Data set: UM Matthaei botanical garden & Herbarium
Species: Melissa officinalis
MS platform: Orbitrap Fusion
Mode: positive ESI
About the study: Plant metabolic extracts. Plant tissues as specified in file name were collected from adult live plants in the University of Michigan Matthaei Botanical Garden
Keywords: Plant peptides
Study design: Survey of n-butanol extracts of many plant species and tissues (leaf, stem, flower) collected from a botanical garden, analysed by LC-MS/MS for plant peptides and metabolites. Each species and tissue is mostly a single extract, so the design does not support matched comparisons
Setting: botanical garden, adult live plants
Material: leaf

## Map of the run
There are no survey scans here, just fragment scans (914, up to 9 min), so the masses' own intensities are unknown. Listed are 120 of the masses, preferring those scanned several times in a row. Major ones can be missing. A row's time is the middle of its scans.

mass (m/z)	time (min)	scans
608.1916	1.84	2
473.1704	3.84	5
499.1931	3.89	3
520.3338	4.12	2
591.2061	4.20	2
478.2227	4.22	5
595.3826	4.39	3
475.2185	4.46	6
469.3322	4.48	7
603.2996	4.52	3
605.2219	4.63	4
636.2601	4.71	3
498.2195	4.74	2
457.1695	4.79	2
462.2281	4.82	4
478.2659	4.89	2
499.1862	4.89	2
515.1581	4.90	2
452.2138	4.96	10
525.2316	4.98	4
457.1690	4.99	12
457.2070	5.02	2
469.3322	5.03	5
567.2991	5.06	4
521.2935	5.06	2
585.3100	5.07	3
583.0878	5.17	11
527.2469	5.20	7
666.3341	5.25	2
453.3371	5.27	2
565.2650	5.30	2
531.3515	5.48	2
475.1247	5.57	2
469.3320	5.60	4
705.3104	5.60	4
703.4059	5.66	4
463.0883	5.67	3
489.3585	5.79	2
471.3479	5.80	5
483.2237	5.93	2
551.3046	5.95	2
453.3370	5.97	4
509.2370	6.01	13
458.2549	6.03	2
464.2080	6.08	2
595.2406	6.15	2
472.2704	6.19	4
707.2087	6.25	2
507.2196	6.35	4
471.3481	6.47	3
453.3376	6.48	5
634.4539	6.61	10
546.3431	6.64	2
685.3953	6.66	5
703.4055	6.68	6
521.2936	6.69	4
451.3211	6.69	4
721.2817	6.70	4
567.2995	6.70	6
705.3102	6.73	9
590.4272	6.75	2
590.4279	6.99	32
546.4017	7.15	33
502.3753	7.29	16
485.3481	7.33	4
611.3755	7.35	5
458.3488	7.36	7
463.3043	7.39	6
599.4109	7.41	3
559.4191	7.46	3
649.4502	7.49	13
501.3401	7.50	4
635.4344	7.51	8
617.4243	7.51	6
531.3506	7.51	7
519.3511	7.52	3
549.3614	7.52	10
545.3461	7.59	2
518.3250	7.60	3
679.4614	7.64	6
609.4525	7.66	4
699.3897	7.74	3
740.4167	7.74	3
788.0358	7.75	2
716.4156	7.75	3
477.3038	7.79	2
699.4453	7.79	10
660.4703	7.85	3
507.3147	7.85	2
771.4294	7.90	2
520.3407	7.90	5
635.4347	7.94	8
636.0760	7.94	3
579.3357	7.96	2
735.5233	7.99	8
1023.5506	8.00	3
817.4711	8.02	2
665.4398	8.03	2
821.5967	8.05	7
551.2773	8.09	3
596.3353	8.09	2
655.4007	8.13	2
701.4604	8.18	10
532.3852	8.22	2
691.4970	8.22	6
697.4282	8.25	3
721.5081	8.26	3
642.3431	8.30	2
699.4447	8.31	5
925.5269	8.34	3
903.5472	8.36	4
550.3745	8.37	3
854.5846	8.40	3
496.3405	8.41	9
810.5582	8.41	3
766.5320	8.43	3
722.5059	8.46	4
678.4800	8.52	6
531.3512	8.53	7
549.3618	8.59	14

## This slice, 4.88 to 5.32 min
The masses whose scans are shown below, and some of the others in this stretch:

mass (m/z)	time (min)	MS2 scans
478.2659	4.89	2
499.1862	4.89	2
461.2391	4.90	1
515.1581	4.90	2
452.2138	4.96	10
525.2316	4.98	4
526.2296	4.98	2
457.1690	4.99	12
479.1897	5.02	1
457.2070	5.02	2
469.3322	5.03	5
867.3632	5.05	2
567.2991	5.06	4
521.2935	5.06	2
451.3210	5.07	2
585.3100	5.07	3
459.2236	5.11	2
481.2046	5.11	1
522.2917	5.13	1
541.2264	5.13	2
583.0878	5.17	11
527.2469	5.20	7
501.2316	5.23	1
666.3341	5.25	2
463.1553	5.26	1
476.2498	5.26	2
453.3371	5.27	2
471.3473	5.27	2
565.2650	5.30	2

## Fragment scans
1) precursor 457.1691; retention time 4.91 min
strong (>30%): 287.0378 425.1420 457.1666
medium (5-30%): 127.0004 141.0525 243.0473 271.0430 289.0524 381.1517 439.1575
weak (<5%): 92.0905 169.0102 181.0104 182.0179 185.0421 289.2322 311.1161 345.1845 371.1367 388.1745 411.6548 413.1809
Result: Ion C19H30NaO11+, likely [M+Na]+ of C19H30O11; structure open. (p = 0.89).
Peak formulas, by exact mass: m/z 127.0004 C3H4NaO4+ | m/z 141.0525 C5H10NaO3+ | m/z 243.0473 C8H12NaO7+ | m/z 271.0430 C9H12NaO8+ | m/z 287.0378 C9H12NaO9+ | m/z 289.0524 C9H14NaO9+ | m/z 381.1517 C17H26NaO8+ (loss of C2H4O3) | m/z 425.1420 C18H26NaO10+ (loss of CH4O) | m/z 439.1575 C19H28NaO10+ (loss of H2O) | m/z 457.1666 C19H30NaO11+ (precursor)

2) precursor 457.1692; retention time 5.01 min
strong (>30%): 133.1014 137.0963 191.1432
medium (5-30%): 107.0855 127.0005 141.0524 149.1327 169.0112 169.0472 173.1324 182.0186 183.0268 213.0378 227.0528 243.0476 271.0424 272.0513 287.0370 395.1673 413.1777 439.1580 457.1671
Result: Ion C19H30NaO11+, likely [M+Na]+ of C19H30O11; structure open. This scan alone may not settle the call. (p = 0.90).
Peak formulas, by exact mass: m/z 107.0855 C8H11+ | m/z 127.0005 C3H4NaO4+ | m/z 133.1014 C10H13+ | m/z 137.0963 C9H13O+ | m/z 141.0524 C5H10NaO3+ | m/z 149.1327 C11H17+ | m/z 169.0112 C5H6NaO5+ | m/z 169.0472 C6H10NaO4+ | m/z 173.1324 C13H17+ | m/z 183.0268 C6H8NaO5+ | m/z 191.1432 C13H19O+ | m/z 213.0378 C7H10NaO6+ | m/z 227.0528 C8H12NaO6+ | m/z 243.0476 C8H12NaO7+ | m/z 271.0424 C9H12NaO8+ | m/z 287.0370 C9H12NaO9+ | m/z 395.1673 C18H28NaO8+ (loss of CH2O3) | m/z 413.1777 C18H30NaO9+ (loss of CO2) | m/z 439.1580 C19H28NaO10+ (loss of H2O) | m/z 457.1671 C19H30NaO11+ (precursor)

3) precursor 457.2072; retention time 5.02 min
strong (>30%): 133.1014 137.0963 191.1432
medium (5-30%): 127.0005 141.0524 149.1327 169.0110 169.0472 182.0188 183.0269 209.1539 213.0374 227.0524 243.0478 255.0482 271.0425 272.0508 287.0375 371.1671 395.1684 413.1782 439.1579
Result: Composition C22H33O10+; not identified further. This scan alone may not settle the call. (p = 0.97).
Peak formulas, by exact mass: m/z 133.1014 C10H13+ | m/z 137.0963 C9H13O+ | m/z 149.1327 C11H17+ | m/z 191.1432 C13H19O+ | m/z 209.1539 C13H21O2+ | m/z 395.1684 C20H27O8+ (loss of C2H6O2)

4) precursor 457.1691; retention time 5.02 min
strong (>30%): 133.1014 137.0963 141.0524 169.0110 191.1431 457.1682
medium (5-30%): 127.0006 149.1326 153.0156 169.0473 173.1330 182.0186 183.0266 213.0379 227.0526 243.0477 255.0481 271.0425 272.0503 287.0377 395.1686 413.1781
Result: Ion C19H30NaO11+, likely [M+Na]+ of C19H30O11; structure open. This scan alone may not settle the call. (p = 0.91).
Peak formulas, by exact mass: m/z 127.0006 C3H4NaO4+ | m/z 133.1014 C10H13+ | m/z 137.0963 C9H13O+ | m/z 141.0524 C5H10NaO3+ | m/z 149.1326 C11H17+ | m/z 153.0156 C5H6NaO4+ | m/z 169.0110 C5H6NaO5+ | m/z 169.0473 C6H10NaO4+ | m/z 173.1330 C13H17+ | m/z 183.0266 C6H8NaO5+ | m/z 191.1431 C13H19O+ | m/z 213.0379 C7H10NaO6+ | m/z 227.0526 C8H12NaO6+ | m/z 243.0477 C8H12NaO7+ | m/z 255.0481 C9H12NaO7+ | m/z 271.0425 C9H12NaO8+ | m/z 287.0377 C9H12NaO9+ | m/z 395.1686 C18H28NaO8+ (loss of CH2O3) | m/z 413.1781 C18H30NaO9+ (loss of CO2) | m/z 457.1682 C19H30NaO11+ (precursor)

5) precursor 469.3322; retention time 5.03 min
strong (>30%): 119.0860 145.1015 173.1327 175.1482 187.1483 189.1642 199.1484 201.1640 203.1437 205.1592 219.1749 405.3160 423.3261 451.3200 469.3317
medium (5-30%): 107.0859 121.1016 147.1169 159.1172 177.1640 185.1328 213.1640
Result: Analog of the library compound (C=C(C)C1CCC2(C(=O)O)CCC3(C)C(CCC4C5(C)CCC(=O)C(C)(C)C5C(O)CC43C)C12); mass difference -2.0157, -H2. Likely C30H44O4, observed as [M+H]+. Suggests two fewer hydrogens (one more ring or double bond). The scaffold is a hypothesis.
Peak formulas, by exact mass: m/z 107.0859 C8H11+ | m/z 119.0860 C9H11+ | m/z 121.1016 C9H13+ | m/z 145.1015 C11H13+ | m/z 147.1169 C11H15+ | m/z 159.1172 C12H15+ | m/z 173.1327 C13H17+ | m/z 175.1482 C13H19+ | m/z 177.1640 C13H21+ | m/z 185.1328 C14H17+ | m/z 187.1483 C14H19+ | m/z 189.1642 C14H21+ | m/z 199.1484 C15H19+ | m/z 201.1640 C15H21+ | m/z 203.1437 C14H19O+ | m/z 205.1592 C14H21O+ | m/z 213.1640 C16H21+ | m/z 219.1749 C15H23O+ | m/z 405.3160 C29H41O+ (loss of CH2O2 + H2O) | m/z 451.3200 C30H43O3+ (loss of H2O) | m/z 469.3317 C30H45O4+ (precursor)

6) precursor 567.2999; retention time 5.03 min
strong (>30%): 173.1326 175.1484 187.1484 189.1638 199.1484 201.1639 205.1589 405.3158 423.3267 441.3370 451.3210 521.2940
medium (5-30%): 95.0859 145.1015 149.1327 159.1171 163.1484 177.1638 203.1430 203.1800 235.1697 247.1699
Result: Ion C30H47O8S+, likely [M+H]+ of C30H46O8S; structure open. (p = 0.71).
Peak formulas, by exact mass: m/z 95.0859 C7H11+ | m/z 145.1015 C11H13+ | m/z 149.1327 C11H17+ | m/z 159.1171 C12H15+ | m/z 163.1484 C12H19+ | m/z 173.1326 C13H17+ | m/z 175.1484 C13H19+ | m/z 177.1638 C13H21+ | m/z 187.1484 C14H19+ | m/z 189.1638 C14H21+ | m/z 199.1484 C15H19+ | m/z 201.1639 C15H21+ | m/z 203.1430 C14H19O+ | m/z 203.1800 C15H23+ | m/z 205.1589 C14H21O+ | m/z 235.1697 C15H23O2+ | m/z 247.1699 C16H23O2+ | m/z 405.3158 C29H41O+ | m/z 423.3267 C29H43O2+ | m/z 441.3370 C29H45O3+ | m/z 521.2940 C29H45O6S+ (loss of CH2O2)

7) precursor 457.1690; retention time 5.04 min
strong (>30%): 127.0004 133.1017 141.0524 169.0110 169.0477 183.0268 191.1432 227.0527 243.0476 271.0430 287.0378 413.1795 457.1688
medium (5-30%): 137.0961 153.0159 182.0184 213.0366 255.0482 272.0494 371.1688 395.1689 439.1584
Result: Ion C19H30NaO11+, likely [M+Na]+ of C19H30O11; structure open. (p = 0.97).
Peak formulas, by exact mass: m/z 127.0004 C3H4NaO4+ | m/z 133.1017 C10H13+ | m/z 137.0961 C9H13O+ | m/z 141.0524 C5H10NaO3+ | m/z 153.0159 C5H6NaO4+ | m/z 169.0110 C5H6NaO5+ | m/z 169.0477 C6H10NaO4+ | m/z 183.0268 C6H8NaO5+ | m/z 191.1432 C13H19O+ | m/z 213.0366 C7H10NaO6+ | m/z 227.0527 C8H12NaO6+ | m/z 243.0476 C8H12NaO7+ | m/z 255.0482 C9H12NaO7+ | m/z 271.0430 C9H12NaO8+ | m/z 287.0378 C9H12NaO9+ | m/z 371.1688 C16H28NaO8+ (loss of C3H2O3) | m/z 395.1689 C18H28NaO8+ (loss of CH2O3) | m/z 413.1795 C18H30NaO9+ (loss of CO2) | m/z 439.1584 C19H28NaO10+ (loss of H2O) | m/z 457.1688 C19H30NaO11+ (precursor)

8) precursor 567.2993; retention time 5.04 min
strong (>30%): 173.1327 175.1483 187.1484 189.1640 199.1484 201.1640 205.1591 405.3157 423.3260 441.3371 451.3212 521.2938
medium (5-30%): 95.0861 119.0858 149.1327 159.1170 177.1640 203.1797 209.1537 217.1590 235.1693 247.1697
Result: Ion C30H47O8S+, likely [M+H]+ of C30H46O8S; structure open. (p = 0.71).
Peak formulas, by exact mass: m/z 95.0861 C7H11+ | m/z 119.0858 C9H11+ | m/z 149.1327 C11H17+ | m/z 159.1170 C12H15+ | m/z 173.1327 C13H17+ | m/z 175.1483 C13H19+ | m/z 177.1640 C13H21+ | m/z 187.1484 C14H19+ | m/z 189.1640 C14H21+ | m/z 199.1484 C15H19+ | m/z 201.1640 C15H21+ | m/z 203.1797 C15H23+ | m/z 205.1591 C14H21O+ | m/z 209.1537 C13H21O2+ | m/z 217.1590 C15H21O+ | m/z 235.1693 C15H23O2+ | m/z 247.1697 C16H23O2+ | m/z 405.3157 C29H41O+ | m/z 423.3260 C29H43O2+ | m/z 441.3371 C29H45O3+ | m/z 521.2938 C29H45O6S+ (loss of CH2O2)

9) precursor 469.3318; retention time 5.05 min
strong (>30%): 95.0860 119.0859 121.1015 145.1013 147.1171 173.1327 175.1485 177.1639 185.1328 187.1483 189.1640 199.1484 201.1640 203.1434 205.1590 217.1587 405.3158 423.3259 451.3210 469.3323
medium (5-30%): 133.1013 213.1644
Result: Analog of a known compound (C=C(C)C1CCC2(C(=O)O)CCC3(C)C(CCC4C5(C)CCC(=O)C(C)(C)C5C(O)CC43C)C12); mass difference -2.0157, -H2. That gives C30H44O4 ([M+H]+). The link is tentative.
Peak formulas, by exact mass: m/z 95.0860 C7H11+ | m/z 119.0859 C9H11+ | m/z 121.1015 C9H13+ | m/z 133.1013 C10H13+ | m/z 145.1013 C11H13+ | m/z 147.1171 C11H15+ | m/z 173.1327 C13H17+ | m/z 175.1485 C13H19+ | m/z 177.1639 C13H21+ | m/z 185.1328 C14H17+ | m/z 187.1483 C14H19+ | m/z 189.1640 C14H21+ | m/z 199.1484 C15H19+ | m/z 201.1640 C15H21+ | m/z 203.1434 C14H19O+ | m/z 205.1590 C14H21O+ | m/z 213.1644 C16H21+ | m/z 217.1587 C15H21O+ | m/z 405.3158 C29H41O+ (loss of CH2O2 + H2O) | m/z 451.3210 C30H43O3+ (loss of H2O) | m/z 469.3323 C30H45O4+ (precursor)

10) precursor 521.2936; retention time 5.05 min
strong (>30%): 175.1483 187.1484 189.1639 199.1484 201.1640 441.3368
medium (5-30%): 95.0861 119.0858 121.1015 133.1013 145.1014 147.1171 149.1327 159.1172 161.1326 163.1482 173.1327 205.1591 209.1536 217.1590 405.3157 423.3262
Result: Losses from the precursor: SO3 to 441.3368. Tentative formulas, best first: C29H45O6S+ 0.79. The first would be C29H44O6S as [M+H]+. Under C29H45O6S+: fragments: 441.3368 C29H45O3+, 423.3262 C29H43O2+, 217.1590 C15H21O+, 209.1536 C13H21O2+, 205.1591 C14H21O+, 201.1640 C15H21+, 199.1484 C15H19+, 189.1639 C14H21+, 187.1484 C14H19+, 175.1483 C13H19+, 173.1327 C13H17+, 163.1482 C12H19+, 161.1326 C12H17+, 159.1172 C12H15+, 149.1327 C11H17+, 147.1171 C11H15+, 145.1014 C11H13+, 133.1013 C10H13+, 121.1015 C9H13+, 119.0858 C9H11+, 95.0861 C7H11+.

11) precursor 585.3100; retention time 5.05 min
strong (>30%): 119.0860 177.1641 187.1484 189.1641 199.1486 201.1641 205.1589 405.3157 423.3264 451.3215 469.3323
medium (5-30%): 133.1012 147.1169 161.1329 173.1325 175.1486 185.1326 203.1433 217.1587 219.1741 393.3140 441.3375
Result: Ion C30H49O9S+, likely [M+H]+ of C30H48O9S; structure open. (p = 0.94).
Peak formulas, by exact mass: m/z 119.0860 C9H11+ | m/z 133.1012 C10H13+ | m/z 147.1169 C11H15+ | m/z 161.1329 C12H17+ | m/z 173.1325 C13H17+ | m/z 175.1486 C13H19+ | m/z 177.1641 C13H21+ | m/z 185.1326 C14H17+ | m/z 187.1484 C14H19+ | m/z 189.1641 C14H21+ | m/z 199.1486 C15H19+ | m/z 201.1641 C15H21+ | m/z 203.1433 C14H19O+ | m/z 205.1589 C14H21O+ | m/z 217.1587 C15H21O+ | m/z 219.1741 C15H23O+ | m/z 393.3140 C28H41O+ | m/z 405.3157 C29H41O+ | m/z 423.3264 C29H43O2+ | m/z 441.3375 C29H45O3+

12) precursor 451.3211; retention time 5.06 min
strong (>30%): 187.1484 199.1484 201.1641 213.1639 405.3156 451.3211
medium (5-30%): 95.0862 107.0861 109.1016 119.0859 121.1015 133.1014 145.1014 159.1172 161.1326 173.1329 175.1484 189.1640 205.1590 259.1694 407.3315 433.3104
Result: Appears at about the same time as scan 5, and the two masses fit one molecule, C30H44O4, as [M+H]+ there and [M+H-H2O]+ here. So this ion is probably C30H43O3+.
Peak formulas, by exact mass: m/z 95.0862 C7H11+ | m/z 107.0861 C8H11+ | m/z 109.1016 C8H13+ | m/z 119.0859 C9H11+ | m/z 121.1015 C9H13+ | m/z 133.1014 C10H13+ | m/z 145.1014 C11H13+ | m/z 159.1172 C12H15+ | m/z 161.1326 C12H17+ | m/z 173.1329 C13H17+ | m/z 175.1484 C13H19+ | m/z 187.1484 C14H19+ | m/z 189.1640 C14H21+ | m/z 199.1484 C15H19+ | m/z 201.1641 C15H21+ | m/z 205.1590 C14H21O+ | m/z 213.1639 C16H21+ | m/z 259.1694 C17H23O2+ | m/z 405.3156 C29H41O+ (loss of CH2O2) | m/z 407.3315 C29H43O+ (loss of CO2) | m/z 433.3104 C30H41O2+ (loss of H2O) | m/z 451.3211 C30H43O3+ (precursor)

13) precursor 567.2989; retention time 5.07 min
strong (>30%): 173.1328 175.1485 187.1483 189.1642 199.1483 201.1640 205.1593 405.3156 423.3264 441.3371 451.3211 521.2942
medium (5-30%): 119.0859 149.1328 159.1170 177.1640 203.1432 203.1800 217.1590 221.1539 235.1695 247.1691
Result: Appears at about the same time as scan 11, and together they fit one molecule, C30H48O9S, as [M+H]+ there and [M+H-H2O]+ here. The ion is then C30H47O8S+.
Peak formulas, by exact mass: m/z 119.0859 C9H11+ | m/z 149.1328 C11H17+ | m/z 159.1170 C12H15+ | m/z 173.1328 C13H17+ | m/z 175.1485 C13H19+ | m/z 177.1640 C13H21+ | m/z 187.1483 C14H19+ | m/z 189.1642 C14H21+ | m/z 199.1483 C15H19+ | m/z 201.1640 C15H21+ | m/z 203.1432 C14H19O+ | m/z 203.1800 C15H23+ | m/z 205.1593 C14H21O+ | m/z 217.1590 C15H21O+ | m/z 221.1539 C14H21O2+ | m/z 235.1695 C15H23O2+ | m/z 247.1691 C16H23O2+ | m/z 405.3156 C29H41O+ | m/z 423.3264 C29H43O2+ | m/z 441.3371 C29H45O3+ | m/z 521.2942 C29H45O6S+ (loss of CH2O2)

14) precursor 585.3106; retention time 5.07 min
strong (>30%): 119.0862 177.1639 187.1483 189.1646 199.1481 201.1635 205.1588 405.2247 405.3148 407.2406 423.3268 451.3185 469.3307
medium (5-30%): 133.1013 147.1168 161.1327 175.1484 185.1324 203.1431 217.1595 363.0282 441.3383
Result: Ion C30H49O9S+, likely [M+H]+ of C30H48O9S; structure open. (p = 0.93).
Peak formulas, by exact mass: m/z 119.0862 C9H11+ | m/z 133.1013 C10H13+ | m/z 147.1168 C11H15+ | m/z 161.1327 C12H17+ | m/z 175.1484 C13H19+ | m/z 177.1639 C13H21+ | m/z 185.1324 C14H17+ | m/z 187.1483 C14H19+ | m/z 189.1646 C14H21+ | m/z 199.1481 C15H19+ | m/z 201.1635 C15H21+ | m/z 203.1431 C14H19O+ | m/z 205.1588 C14H21O+ | m/z 217.1595 C15H21O+ | m/z 405.2247 C27H33OS+ | m/z 405.3148 C29H41O+ | m/z 407.2406 C27H35OS+ | m/z 423.3268 C29H43O2+

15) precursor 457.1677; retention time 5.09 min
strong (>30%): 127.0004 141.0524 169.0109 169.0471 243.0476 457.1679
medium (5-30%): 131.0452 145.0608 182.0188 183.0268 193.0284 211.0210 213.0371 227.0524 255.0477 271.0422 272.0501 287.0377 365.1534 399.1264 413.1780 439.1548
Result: Ion C19H30NaO11+, likely [M+Na]+ of C19H30O11; structure open. (p = 0.97).
Peak formulas, by exact mass: m/z 127.0004 C3H4NaO4+ | m/z 141.0524 C5H10NaO3+ | m/z 169.0109 C5H6NaO5+ | m/z 169.0471 C6H10NaO4+ | m/z 183.0268 C6H8NaO5+ | m/z 211.0210 C7H8NaO6+ | m/z 213.0371 C7H10NaO6+ | m/z 227.0524 C8H12NaO6+ | m/z 243.0476 C8H12NaO7+ | m/z 255.0477 C9H12NaO7+ | m/z 271.0422 C9H12NaO8+ | m/z 287.0377 C9H12NaO9+ | m/z 399.1264 C16H24NaO10+ (loss of C3H6O) | m/z 413.1780 C18H30NaO9+ (loss of CO2) | m/z 457.1679 C19H30NaO11+ (precursor)

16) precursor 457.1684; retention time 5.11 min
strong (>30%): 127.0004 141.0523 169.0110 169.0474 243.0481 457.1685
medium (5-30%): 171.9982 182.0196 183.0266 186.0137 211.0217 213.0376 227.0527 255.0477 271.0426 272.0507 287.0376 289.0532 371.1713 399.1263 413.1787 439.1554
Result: Ion C19H30NaO11+, likely [M+Na]+ of C19H30O11; structure open. (p = 0.98).
Peak formulas, by exact mass: m/z 127.0004 C3H4NaO4+ | m/z 141.0523 C5H10NaO3+ | m/z 169.0110 C5H6NaO5+ | m/z 169.0474 C6H10NaO4+ | m/z 183.0266 C6H8NaO5+ | m/z 211.0217 C7H8NaO6+ | m/z 213.0376 C7H10NaO6+ | m/z 227.0527 C8H12NaO6+ | m/z 243.0481 C8H12NaO7+ | m/z 255.0477 C9H12NaO7+ | m/z 271.0426 C9H12NaO8+ | m/z 287.0376 C9H12NaO9+ | m/z 289.0532 C9H14NaO9+ | m/z 371.1713 C18H27O8+ (loss of CH3NaO3) | m/z 399.1263 C16H24NaO10+ (loss of C3H6O) | m/z 413.1787 C18H30NaO9+ (loss of CO2) | m/z 457.1685 C19H30NaO11+ (precursor)

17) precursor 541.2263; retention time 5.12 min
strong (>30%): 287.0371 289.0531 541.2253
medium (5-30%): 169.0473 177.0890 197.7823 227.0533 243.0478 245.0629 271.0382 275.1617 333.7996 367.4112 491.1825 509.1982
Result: Tentative composition C24H38NaO12+. (p = 0.51).
Peak formulas, by exact mass: m/z 169.0473 C6H10NaO4+ | m/z 177.0890 C9H14NaO2+ | m/z 227.0533 C8H12NaO6+ | m/z 243.0478 C8H12NaO7+ | m/z 245.0629 C8H14NaO7+ | m/z 275.1617 C15H24NaO3+ | m/z 287.0371 C9H12NaO9+ | m/z 289.0531 C9H14NaO9+ | m/z 509.1982 C23H34NaO11+ (loss of CH4O) | m/z 541.2253 C24H38NaO12+ (precursor)

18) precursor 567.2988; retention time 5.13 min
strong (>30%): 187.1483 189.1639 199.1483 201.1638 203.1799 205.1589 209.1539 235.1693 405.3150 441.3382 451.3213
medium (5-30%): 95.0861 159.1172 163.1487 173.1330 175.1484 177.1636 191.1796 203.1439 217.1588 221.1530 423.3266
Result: Appears at about the same time as scan 11, and together they fit one molecule, C30H48O9S, as [M+H]+ there and [M+H-H2O]+ here. The ion is then C30H47O8S+.
Peak formulas, by exact mass: m/z 95.0861 C7H11+ | m/z 159.1172 C12H15+ | m/z 163.1487 C12H19+ | m/z 173.1330 C13H17+ | m/z 175.1484 C13H19+ | m/z 177.1636 C13H21+ | m/z 187.1483 C14H19+ | m/z 189.1639 C14H21+ | m/z 191.1796 C14H23+ | m/z 199.1483 C15H19+ | m/z 201.1638 C15H21+ | m/z 203.1439 C14H19O+ | m/z 203.1799 C15H23+ | m/z 205.1589 C14H21O+ | m/z 209.1539 C13H21O2+ | m/z 217.1588 C15H21O+ | m/z 221.1530 C14H21O2+ | m/z 235.1693 C15H23O2+ | m/z 405.3150 C29H41O+ | m/z 423.3266 C29H43O2+ | m/z 441.3382 C29H45O3+

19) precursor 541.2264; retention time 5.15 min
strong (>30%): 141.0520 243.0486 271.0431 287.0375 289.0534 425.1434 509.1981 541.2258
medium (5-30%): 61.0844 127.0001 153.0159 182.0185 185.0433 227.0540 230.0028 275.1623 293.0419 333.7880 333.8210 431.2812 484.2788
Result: Ion C24H38NaO12+, likely [M+Na]+ of C24H38O12; structure open. (p = 0.95).
Peak formulas, by exact mass: m/z 127.0001 C3H4NaO4+ | m/z 141.0520 C5H10NaO3+ | m/z 153.0159 C5H6NaO4+ | m/z 227.0540 C8H12NaO6+ | m/z 243.0486 C8H12NaO7+ | m/z 271.0431 C9H12NaO8+ | m/z 275.1623 C15H24NaO3+ | m/z 287.0375 C9H12NaO9+ | m/z 289.0534 C9H14NaO9+ | m/z 425.1434 C18H26NaO10+ | m/z 509.1981 C23H34NaO11+ (loss of CH4O) | m/z 541.2258 C24H38NaO12+ (precursor)

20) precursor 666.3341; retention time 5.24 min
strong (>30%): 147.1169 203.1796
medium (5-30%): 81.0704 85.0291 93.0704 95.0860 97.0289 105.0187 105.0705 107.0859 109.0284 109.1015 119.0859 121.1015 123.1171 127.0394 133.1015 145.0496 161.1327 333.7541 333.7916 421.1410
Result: Ion C30H52NO15+, likely [M+NH4]+ of C30H48O15; structure open. (p = 0.95).
Peak formulas, by exact mass: m/z 81.0704 C6H9+ | m/z 85.0291 C4H5O2+ | m/z 93.0704 C7H9+ | m/z 95.0860 C7H11+ | m/z 97.0289 C5H5O2+ | m/z 105.0187 C3H5O4+ | m/z 105.0705 C8H9+ | m/z 107.0859 C8H11+ | m/z 109.0284 C6H5O2+ | m/z 109.1015 C8H13+ | m/z 119.0859 C9H11+ | m/z 121.1015 C9H13+ | m/z 123.1171 C9H15+ | m/z 127.0394 C6H7O3+ | m/z 133.1015 C10H13+ | m/z 145.0496 C6H9O4+ | m/z 147.1169 C11H15+ | m/z 161.1327 C12H17+ | m/z 203.1796 C15H23+

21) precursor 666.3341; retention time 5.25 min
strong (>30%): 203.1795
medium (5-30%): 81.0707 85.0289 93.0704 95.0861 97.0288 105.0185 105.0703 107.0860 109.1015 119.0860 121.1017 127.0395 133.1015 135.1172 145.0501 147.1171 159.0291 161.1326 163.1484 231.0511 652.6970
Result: Ion C30H52NO15+, likely [M+NH4]+ of C30H48O15; structure open. (p = 0.97).
Peak formulas, by exact mass: m/z 81.0707 C6H9+ | m/z 85.0289 C4H5O2+ | m/z 93.0704 C7H9+ | m/z 95.0861 C7H11+ | m/z 97.0288 C5H5O2+ | m/z 105.0185 C3H5O4+ | m/z 105.0703 C8H9+ | m/z 107.0860 C8H11+ | m/z 109.1015 C8H13+ | m/z 119.0860 C9H11+ | m/z 121.1017 C9H13+ | m/z 127.0395 C6H7O3+ | m/z 133.1015 C10H13+ | m/z 135.1172 C10H15+ | m/z 145.0501 C6H9O4+ | m/z 147.1171 C11H15+ | m/z 159.0291 C6H7O5+ | m/z 161.1326 C12H17+ | m/z 163.1484 C12H19+ | m/z 203.1795 C15H23+ | m/z 231.0511 C9H11O7+

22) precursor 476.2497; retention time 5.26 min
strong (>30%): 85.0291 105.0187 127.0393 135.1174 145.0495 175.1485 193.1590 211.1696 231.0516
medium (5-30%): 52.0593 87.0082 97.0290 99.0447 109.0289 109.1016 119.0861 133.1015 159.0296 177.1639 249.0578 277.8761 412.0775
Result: Ion C22H38NO10+, likely [M+NH4]+ of C22H34O10; structure open. (p = 0.98).
Peak formulas, by exact mass: m/z 85.0291 C4H5O2+ | m/z 87.0082 C3H3O3+ | m/z 97.0290 C5H5O2+ | m/z 99.0447 C5H7O2+ | m/z 105.0187 C3H5O4+ | m/z 109.0289 C6H5O2+ | m/z 109.1016 C8H13+ | m/z 119.0861 C9H11+ | m/z 127.0393 C6H7O3+ | m/z 133.1015 C10H13+ | m/z 135.1174 C10H15+ | m/z 145.0495 C6H9O4+ | m/z 159.0296 C6H7O5+ | m/z 175.1485 C13H19+ | m/z 177.1639 C13H21+ | m/z 193.1590 C13H21O+ | m/z 211.1696 C13H23O2+
Ranked candidates for C22H34O10 [M+NH4]+: 19% CC1=CC(=O)CC(C)(C)C1CCC(C)OC1OC(COC(=O)CC(=O)O)C(O)C(O)C1O | 81% other

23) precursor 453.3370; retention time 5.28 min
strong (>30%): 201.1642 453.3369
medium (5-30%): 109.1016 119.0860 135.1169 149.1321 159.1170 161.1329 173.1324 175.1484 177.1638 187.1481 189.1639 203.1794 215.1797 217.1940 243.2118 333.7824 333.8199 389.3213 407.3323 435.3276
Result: Composition C30H45O3+; not identified further. (p = 1.00).
Peak formulas, by exact mass: m/z 109.1016 C8H13+ | m/z 119.0860 C9H11+ | m/z 135.1169 C10H15+ | m/z 149.1321 C11H17+ | m/z 159.1170 C12H15+ | m/z 161.1329 C12H17+ | m/z 173.1324 C13H17+ | m/z 175.1484 C13H19+ | m/z 177.1638 C13H21+ | m/z 187.1481 C14H19+ | m/z 189.1639 C14H21+ | m/z 201.1642 C15H21+ | m/z 203.1794 C15H23+ | m/z 215.1797 C16H23+ | m/z 243.2118 C18H27+ | m/z 389.3213 C29H41+ (loss of CH2O2 + H2O) | m/z 407.3323 C29H43O+ (loss of CH2O2) | m/z 435.3276 C30H43O2+ (loss of H2O) | m/z 453.3369 C30H45O3+ (precursor)

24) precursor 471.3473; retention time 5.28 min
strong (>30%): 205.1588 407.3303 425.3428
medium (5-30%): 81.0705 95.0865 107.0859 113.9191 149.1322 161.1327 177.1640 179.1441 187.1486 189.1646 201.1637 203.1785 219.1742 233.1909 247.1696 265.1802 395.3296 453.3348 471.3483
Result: Composition C30H47O4+; not identified further. (p = 1.00). Class: Prenol lipids.
Peak formulas, by exact mass: m/z 81.0705 C6H9+ | m/z 95.0865 C7H11+ | m/z 107.0859 C8H11+ | m/z 149.1322 C11H17+ | m/z 161.1327 C12H17+ | m/z 177.1640 C13H21+ | m/z 179.1441 C12H19O+ | m/z 187.1486 C14H19+ | m/z 189.1646 C14H21+ | m/z 201.1637 C15H21+ | m/z 205.1588 C14H21O+ | m/z 219.1742 C15H23O+ | m/z 233.1909 C16H25O+ | m/z 247.1696 C16H23O2+ | m/z 265.1802 C16H25O3+ | m/z 395.3296 C28H43O+ (loss of C2H4O3) | m/z 407.3303 C29H43O+ (loss of CH2O2 + H2O) | m/z 425.3428 C29H45O2+ (loss of CH2O2) | m/z 453.3348 C30H45O3+ (loss of H2O) | m/z 471.3483 C30H47O4+ (precursor)

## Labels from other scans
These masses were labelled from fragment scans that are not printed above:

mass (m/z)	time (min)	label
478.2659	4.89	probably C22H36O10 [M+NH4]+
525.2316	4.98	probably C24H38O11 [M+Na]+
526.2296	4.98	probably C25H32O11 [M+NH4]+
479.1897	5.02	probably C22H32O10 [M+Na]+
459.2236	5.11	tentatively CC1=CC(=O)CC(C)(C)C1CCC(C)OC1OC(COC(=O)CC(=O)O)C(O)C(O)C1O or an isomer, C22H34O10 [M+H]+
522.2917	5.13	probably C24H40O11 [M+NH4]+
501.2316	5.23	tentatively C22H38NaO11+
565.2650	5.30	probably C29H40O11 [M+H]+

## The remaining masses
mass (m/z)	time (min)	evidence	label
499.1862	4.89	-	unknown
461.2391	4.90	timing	probably [M+H]+ of the molecule that gives 478.2659 (C22H36O10)
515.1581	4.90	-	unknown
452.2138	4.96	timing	probably [M+NH4]+ of the molecule that gives 457.1690 (C19H30O11)
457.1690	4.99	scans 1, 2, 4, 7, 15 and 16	probably C19H30O11 [M+Na]+
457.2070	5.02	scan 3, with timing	probably [M+H]+ of the molecule that gives 479.1897 (C22H32O10)
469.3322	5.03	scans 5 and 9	probably C30H44O4 [M+H]+
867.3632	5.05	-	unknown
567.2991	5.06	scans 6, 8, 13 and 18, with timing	probably [M+H-H2O]+ of the molecule that gives 585.3100 (C30H48O9S)
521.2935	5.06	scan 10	unknown
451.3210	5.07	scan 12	C30H43O3+
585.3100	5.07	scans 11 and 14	probably C30H48O9S [M+H]+
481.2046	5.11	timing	probably [M+Na]+ of the molecule that gives 459.2236 (C22H34O10)
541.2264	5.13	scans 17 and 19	probably C24H38O12 [M+Na]+
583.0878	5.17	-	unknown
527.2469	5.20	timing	probably [M+Na]+ of the molecule that gives 522.2917 (C24H40O11)
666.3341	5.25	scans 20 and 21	probably C30H48O15 [M+NH4]+
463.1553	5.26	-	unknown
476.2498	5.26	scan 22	probably C22H34O10 [M+NH4]+
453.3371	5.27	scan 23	C30H45O3+
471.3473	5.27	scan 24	C30H47O4+

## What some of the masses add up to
- At 4.89 min, 2 masses probably come from one molecule, C22H36O10: 478.2659 [M+NH4]+ and 461.2391 [M+H]+.
- At 4.99 min, 2 masses probably come from one molecule, C19H30O11: 457.1690 [M+Na]+ and 452.2138 [M+NH4]+.
- At 5.02 min, 2 masses probably come from one molecule, C22H32O10: 479.1897 [M+Na]+ and 457.2070 [M+H]+.
- At 5.07 min, 2 masses probably come from one molecule, C30H48O9S: 585.3100 [M+H]+ and 567.2991 [M+H-H2O]+.
- At 5.11 min, 2 masses probably come from one molecule, tentatively CC1=CC(=O)CC(C)(C)C1CCC(C)OC1OC(COC(=O)CC(=O)O)C(O)C(O)C1O or an isomer (C22H34O10): 459.2236 [M+H]+ and 481.2046 [M+Na]+.
- At 5.13 min, 2 masses probably come from one molecule, C24H40O11: 522.2917 [M+NH4]+ and 527.2469 [M+Na]+.